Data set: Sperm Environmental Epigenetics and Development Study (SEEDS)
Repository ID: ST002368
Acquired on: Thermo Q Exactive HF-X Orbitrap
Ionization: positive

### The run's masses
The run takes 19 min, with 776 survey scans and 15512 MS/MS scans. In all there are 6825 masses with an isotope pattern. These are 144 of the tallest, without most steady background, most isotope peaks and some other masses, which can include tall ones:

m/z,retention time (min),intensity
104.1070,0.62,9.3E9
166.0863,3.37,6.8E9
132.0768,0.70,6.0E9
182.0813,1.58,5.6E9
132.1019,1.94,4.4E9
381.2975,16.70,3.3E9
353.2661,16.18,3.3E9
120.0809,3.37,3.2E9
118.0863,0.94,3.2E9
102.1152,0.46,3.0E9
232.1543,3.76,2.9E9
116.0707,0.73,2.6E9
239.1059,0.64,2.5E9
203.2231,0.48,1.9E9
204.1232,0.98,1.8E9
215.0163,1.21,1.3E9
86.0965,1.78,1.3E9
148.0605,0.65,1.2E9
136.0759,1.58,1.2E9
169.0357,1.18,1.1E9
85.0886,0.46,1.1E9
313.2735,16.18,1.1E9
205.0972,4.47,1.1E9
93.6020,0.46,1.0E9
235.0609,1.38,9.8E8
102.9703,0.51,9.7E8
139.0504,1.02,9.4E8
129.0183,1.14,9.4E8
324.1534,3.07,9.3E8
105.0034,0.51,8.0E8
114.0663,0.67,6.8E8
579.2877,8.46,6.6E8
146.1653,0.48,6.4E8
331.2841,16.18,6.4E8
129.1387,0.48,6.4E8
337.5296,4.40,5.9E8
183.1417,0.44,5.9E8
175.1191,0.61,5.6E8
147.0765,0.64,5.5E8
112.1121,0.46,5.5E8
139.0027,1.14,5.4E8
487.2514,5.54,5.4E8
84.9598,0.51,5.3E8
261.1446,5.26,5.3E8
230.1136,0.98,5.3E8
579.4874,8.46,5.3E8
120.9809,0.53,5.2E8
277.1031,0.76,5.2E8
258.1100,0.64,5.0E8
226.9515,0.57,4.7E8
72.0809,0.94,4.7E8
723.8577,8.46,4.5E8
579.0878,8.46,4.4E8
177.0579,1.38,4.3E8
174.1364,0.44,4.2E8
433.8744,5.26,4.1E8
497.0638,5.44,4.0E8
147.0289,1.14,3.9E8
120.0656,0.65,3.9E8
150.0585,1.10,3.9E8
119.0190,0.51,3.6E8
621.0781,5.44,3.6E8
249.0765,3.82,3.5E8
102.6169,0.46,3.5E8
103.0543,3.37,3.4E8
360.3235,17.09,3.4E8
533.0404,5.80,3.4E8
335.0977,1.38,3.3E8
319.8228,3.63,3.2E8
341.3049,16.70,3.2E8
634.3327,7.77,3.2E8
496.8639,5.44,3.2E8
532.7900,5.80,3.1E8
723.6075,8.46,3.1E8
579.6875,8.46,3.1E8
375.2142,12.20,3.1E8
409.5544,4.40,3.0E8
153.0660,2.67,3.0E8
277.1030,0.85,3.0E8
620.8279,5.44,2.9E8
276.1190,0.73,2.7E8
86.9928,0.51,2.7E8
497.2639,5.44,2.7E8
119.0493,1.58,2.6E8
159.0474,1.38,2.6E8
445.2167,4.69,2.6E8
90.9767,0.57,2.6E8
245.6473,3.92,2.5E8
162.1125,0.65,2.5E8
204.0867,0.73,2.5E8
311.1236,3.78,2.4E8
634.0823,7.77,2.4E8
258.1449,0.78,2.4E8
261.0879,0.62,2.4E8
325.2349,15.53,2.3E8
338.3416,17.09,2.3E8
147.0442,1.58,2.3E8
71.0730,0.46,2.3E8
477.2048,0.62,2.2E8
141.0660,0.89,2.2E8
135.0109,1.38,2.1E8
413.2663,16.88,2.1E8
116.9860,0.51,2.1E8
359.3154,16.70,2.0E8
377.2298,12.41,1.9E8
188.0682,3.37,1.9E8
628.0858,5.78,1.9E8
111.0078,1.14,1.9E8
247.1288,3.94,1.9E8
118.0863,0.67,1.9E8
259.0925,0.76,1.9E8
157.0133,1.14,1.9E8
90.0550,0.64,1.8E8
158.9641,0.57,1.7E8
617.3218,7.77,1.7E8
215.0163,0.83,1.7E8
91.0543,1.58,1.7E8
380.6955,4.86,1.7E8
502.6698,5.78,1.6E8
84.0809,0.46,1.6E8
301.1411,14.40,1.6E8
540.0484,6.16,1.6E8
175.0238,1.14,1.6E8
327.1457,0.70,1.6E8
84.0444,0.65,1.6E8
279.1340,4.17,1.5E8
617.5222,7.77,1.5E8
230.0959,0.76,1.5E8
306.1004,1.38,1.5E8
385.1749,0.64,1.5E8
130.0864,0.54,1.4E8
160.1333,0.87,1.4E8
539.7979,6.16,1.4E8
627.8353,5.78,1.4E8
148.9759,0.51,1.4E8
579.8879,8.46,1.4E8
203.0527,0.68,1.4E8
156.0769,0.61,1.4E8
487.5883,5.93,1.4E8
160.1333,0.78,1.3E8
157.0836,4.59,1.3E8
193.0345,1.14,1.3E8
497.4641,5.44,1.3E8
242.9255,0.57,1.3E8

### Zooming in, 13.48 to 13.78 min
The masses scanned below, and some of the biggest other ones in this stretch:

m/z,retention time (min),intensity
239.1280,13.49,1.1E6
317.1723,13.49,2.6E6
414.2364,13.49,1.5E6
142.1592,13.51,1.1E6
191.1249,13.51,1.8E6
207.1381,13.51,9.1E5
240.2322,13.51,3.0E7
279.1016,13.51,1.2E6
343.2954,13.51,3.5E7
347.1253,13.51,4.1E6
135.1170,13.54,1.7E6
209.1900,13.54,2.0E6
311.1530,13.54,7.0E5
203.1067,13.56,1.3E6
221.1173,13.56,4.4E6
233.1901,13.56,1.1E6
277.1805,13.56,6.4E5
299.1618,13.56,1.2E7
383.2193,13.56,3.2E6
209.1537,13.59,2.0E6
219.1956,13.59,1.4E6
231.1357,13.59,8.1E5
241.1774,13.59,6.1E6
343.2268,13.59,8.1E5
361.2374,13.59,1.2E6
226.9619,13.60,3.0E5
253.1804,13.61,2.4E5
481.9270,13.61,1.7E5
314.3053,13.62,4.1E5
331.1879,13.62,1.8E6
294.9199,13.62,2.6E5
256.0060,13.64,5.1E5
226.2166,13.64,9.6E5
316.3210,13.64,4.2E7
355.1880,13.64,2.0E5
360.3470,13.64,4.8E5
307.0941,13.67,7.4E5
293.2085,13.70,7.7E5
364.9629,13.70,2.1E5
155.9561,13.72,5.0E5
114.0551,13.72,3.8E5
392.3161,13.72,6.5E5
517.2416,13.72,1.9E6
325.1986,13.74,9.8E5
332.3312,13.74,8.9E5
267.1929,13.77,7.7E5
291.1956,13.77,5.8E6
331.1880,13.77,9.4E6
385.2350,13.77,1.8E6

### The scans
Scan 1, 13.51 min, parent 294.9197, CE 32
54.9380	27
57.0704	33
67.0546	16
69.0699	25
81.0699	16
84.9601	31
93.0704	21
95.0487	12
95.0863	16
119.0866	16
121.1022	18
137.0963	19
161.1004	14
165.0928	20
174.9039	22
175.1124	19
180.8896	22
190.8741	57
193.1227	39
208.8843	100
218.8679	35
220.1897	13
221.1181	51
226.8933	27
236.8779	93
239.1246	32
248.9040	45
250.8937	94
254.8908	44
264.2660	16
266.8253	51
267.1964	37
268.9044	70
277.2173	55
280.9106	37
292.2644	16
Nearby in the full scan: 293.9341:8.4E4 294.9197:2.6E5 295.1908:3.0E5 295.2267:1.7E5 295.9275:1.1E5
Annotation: Reads as inorganic or metal-containing ion. This scan alone may not settle the call. (p = 0.78) The spectrum may be mixed.

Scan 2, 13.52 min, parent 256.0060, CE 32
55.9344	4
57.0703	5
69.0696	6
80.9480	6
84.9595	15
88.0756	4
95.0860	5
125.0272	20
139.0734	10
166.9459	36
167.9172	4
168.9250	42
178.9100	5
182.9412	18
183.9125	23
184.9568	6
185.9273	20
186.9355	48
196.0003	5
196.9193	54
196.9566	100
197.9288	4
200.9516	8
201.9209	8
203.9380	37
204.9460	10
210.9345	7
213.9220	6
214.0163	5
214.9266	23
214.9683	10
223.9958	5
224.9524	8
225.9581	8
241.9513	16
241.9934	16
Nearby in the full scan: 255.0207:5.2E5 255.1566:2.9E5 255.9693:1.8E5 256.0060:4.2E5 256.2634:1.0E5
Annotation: Reads as inorganic or metal-containing ion. (p = 0.80)

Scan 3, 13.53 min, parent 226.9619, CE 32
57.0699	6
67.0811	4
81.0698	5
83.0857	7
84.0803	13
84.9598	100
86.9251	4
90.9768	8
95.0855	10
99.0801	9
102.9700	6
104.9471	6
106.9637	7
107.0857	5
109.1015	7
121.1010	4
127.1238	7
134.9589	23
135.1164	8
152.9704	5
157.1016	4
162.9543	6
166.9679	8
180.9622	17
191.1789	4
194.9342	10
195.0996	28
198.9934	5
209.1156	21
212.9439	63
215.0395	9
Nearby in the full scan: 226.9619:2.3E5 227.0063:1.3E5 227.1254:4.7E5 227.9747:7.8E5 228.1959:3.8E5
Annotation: No formula scored well. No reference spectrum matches. The spectrum may be mixed.

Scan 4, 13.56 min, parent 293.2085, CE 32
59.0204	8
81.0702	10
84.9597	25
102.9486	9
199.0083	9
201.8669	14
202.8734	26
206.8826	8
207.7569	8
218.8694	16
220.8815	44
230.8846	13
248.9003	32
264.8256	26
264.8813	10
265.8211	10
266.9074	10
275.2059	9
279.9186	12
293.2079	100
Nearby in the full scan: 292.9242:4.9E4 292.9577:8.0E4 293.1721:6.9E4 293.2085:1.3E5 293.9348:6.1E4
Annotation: Reads as inorganic or metal-containing ion. (p = 0.80) The spectrum may be mixed.

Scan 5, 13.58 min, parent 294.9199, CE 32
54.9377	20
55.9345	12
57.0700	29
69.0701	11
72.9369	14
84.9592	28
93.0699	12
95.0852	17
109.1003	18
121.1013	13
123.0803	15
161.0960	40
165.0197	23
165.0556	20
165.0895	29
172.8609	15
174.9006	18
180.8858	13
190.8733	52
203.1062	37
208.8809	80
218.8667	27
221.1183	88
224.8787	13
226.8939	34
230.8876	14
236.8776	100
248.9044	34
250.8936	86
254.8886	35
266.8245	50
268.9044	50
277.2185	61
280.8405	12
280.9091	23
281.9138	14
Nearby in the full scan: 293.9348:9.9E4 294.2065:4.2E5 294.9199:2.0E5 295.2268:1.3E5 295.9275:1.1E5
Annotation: Reads as inorganic or metal-containing ion. This scan alone may not settle the call. (p = 0.78) The spectrum may be mixed.

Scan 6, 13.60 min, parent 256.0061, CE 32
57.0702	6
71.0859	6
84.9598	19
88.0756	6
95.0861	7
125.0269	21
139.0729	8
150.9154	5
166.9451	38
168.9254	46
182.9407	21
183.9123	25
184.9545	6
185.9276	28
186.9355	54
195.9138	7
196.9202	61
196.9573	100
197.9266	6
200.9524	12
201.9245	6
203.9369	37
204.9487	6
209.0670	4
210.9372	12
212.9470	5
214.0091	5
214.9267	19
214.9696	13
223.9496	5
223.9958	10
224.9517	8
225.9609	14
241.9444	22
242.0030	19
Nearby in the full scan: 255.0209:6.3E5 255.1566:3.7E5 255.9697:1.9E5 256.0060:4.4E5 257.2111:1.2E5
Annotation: Reads as inorganic or metal-containing ion. (p = 0.80)

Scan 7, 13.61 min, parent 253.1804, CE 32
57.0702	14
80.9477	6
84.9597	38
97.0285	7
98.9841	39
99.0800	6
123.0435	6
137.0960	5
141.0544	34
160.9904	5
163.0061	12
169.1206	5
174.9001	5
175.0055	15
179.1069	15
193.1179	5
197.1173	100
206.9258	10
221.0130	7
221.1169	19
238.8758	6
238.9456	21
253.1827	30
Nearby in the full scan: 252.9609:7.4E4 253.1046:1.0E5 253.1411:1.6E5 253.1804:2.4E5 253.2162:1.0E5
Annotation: Best ion formula, uncertain: C15H25O3+. (p = 0.66) The spectrum may be mixed.
Assigned peaks: 57.0702 = C4H9+; 97.0285 = C5H5O2+; 99.0800 = C6H11O+; 123.0435 = C7H7O2+; 137.0960 = C9H13O+; 141.0544 = C7H9O3+; 179.1069 = C11H15O2+ loss of C4H10O; 197.1173 = C11H17O3+ loss of C4H8; 253.1827 = C15H25O3+ (precursor)

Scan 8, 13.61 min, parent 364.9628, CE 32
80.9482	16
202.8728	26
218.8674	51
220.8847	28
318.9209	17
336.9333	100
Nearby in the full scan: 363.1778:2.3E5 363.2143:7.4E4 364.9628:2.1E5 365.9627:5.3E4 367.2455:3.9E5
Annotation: Reads as inorganic or metal-containing ion. (p = 0.80)

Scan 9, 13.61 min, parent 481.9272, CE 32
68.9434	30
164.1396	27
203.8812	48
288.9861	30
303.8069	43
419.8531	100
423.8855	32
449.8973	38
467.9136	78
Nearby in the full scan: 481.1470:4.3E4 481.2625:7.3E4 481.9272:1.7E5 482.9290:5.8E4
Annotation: Reads as inorganic or metal-containing ion. (p = 0.65)

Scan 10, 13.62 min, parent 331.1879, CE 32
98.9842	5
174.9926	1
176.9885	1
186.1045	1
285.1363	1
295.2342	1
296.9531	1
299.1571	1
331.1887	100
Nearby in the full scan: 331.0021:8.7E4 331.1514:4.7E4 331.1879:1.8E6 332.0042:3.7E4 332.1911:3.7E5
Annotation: Best ion formula, uncertain: C18H28NaO4+. This scan alone may not settle the call.

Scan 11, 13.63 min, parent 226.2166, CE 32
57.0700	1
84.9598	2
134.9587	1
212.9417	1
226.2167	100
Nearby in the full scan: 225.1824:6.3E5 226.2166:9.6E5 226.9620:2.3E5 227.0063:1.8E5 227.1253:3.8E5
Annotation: Best ion formula, uncertain: C14H28NO+. This ion alone may not settle the call.

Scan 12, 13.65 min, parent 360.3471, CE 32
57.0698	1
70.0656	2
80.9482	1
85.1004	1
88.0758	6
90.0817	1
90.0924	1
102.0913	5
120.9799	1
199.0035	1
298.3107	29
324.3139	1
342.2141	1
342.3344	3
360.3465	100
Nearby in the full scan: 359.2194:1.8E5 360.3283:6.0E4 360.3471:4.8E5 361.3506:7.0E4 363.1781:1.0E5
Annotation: Likely formula C21H45NO3 ([M+H]+, ion C21H46NO3+). (p = 0.96). Class: Organonitrogen compounds.
Possible structures for C21H45NO3 [M+H]+ (probability): CCCCCCCCCCCCCCCN(CCO)CCOCCO (in silico) (0.22); something else (0.78)
Assigned peaks: 70.0656 = C4H8N+; 88.0758 = C4H10NO+; 102.0913 = C5H12NO+; 298.3107 = C19H40NO+ loss of C2H6O2; 360.3465 = C21H46NO3+ (precursor)

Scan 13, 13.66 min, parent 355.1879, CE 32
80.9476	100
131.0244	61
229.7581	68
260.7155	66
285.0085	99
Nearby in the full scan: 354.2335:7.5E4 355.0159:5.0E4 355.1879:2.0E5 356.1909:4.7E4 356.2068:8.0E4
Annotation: Ion formula C20H28NaO4+; adduct and structure open. This ion alone may not settle the call.

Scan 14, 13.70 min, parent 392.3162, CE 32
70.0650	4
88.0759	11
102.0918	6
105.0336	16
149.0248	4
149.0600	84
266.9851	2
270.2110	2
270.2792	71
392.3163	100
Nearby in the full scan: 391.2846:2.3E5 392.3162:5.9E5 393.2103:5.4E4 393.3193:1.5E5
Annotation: Best ion formula, uncertain: C24H42NO3+. (p = 0.71). Class: Benzene and substituted derivatives.
Possible structures for C24H41NO3 [M+H]+ (probability): CCCCCCCCCCCCCN(CCO)CCOC(=O)c1ccccc1 (in silico) (0.19); something else (0.81)
Assigned peaks: 70.0650 = C4H8N+; 88.0759 = C4H10NO+; 102.0918 = C5H12NO+; 105.0336 = C7H5O+; 149.0600 = C9H9O2+; 270.2792 = C17H36NO+; 392.3163 = C24H42NO3+ (precursor)

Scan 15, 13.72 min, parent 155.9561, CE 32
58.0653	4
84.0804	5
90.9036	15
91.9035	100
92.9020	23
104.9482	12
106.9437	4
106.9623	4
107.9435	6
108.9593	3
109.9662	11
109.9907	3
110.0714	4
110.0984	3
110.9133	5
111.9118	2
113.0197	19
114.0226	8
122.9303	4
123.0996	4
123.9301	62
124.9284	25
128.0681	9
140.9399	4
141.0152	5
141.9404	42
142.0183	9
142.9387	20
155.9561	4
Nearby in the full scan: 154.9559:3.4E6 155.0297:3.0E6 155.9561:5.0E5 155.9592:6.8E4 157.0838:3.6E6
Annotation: Reads as inorganic or metal-containing ion. (p = 0.80)

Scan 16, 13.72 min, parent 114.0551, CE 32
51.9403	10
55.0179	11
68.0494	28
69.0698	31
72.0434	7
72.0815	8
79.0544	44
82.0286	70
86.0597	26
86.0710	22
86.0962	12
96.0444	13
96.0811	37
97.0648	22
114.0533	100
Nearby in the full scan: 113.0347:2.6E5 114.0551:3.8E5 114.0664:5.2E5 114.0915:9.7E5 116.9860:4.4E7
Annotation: Likely formula C5H7NO2 ([M+H]+, ion C5H8NO2+). The spectrum may be mixed.

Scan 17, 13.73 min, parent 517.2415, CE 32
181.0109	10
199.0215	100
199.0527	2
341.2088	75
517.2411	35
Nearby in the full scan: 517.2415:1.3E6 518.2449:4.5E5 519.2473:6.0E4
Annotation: Likely formula C26H38O9 ([M+Na]+, ion C26H38NaO9+). (p = 0.97).
Assigned peaks: 181.0109 = C6H6NaO5+; 199.0215 = C6H8NaO6+; 341.2088 = C20H30NaO3+; 517.2411 = C26H38NaO9+ (precursor)

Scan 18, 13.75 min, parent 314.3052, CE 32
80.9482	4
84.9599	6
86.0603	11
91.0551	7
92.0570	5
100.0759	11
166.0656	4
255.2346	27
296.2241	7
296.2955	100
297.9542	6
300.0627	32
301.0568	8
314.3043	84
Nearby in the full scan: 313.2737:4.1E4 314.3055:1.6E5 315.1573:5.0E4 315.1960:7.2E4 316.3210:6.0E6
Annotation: Ion formula C19H40NO2+; adduct and structure open. (p = 0.98).
Assigned peaks: 86.0603 = C4H8NO+; 91.0551 = C7H7+; 100.0759 = C5H10NO+; 296.2955 = C19H38NO+ loss of H2O; 314.3043 = C19H40NO2+ (precursor)

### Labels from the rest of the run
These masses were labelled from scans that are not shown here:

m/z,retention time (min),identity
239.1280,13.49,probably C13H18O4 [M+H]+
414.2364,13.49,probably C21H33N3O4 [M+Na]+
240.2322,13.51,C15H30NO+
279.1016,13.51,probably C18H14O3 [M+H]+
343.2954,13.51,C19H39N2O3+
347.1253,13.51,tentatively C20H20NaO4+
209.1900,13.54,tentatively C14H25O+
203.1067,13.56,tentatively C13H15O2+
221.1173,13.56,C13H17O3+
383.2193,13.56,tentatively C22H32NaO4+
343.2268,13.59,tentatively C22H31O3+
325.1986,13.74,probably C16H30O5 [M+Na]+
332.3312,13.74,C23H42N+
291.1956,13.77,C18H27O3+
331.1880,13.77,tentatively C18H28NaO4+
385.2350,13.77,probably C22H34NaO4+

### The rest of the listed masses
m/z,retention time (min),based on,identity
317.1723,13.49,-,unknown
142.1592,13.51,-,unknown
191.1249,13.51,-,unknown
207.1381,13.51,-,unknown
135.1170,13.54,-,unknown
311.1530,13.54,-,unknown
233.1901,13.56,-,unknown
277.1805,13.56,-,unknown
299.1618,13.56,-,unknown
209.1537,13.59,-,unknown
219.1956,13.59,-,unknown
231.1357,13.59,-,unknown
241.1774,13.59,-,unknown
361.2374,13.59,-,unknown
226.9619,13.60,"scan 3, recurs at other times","unknown (perhaps background, or a peak's tail)"
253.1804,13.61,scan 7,tentatively C15H25O3+ (the spectrum may be mixed)
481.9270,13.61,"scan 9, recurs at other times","probably an inorganic or metal-containing ion (perhaps background, or a peak's tail)"
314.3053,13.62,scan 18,C19H40NO2+
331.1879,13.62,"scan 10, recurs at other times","tentatively C18H28NaO4+ (perhaps background, or a peak's tail)"
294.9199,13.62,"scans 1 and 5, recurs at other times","probably an inorganic or metal-containing ion (perhaps background, or a peak's tail)"
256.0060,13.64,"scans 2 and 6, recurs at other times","probably an inorganic or metal-containing ion (perhaps background, or a peak's tail)"
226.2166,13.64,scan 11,tentatively C14H28NO+
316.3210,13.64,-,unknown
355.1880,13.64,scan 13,probably C20H28NaO4+
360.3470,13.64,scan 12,probably C21H45NO3 [M+H]+
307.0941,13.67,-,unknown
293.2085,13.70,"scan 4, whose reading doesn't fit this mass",unknown
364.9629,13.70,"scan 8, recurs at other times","probably an inorganic or metal-containing ion (perhaps background, or a peak's tail)"
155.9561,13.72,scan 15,probably an inorganic or metal-containing ion
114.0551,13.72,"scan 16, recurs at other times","probably C5H7NO2 [M+H]+ (the spectrum may be mixed) (perhaps background, or a peak's tail)"
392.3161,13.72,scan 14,tentatively C24H42NO3+
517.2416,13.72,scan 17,probably C26H38O9 [M+Na]+
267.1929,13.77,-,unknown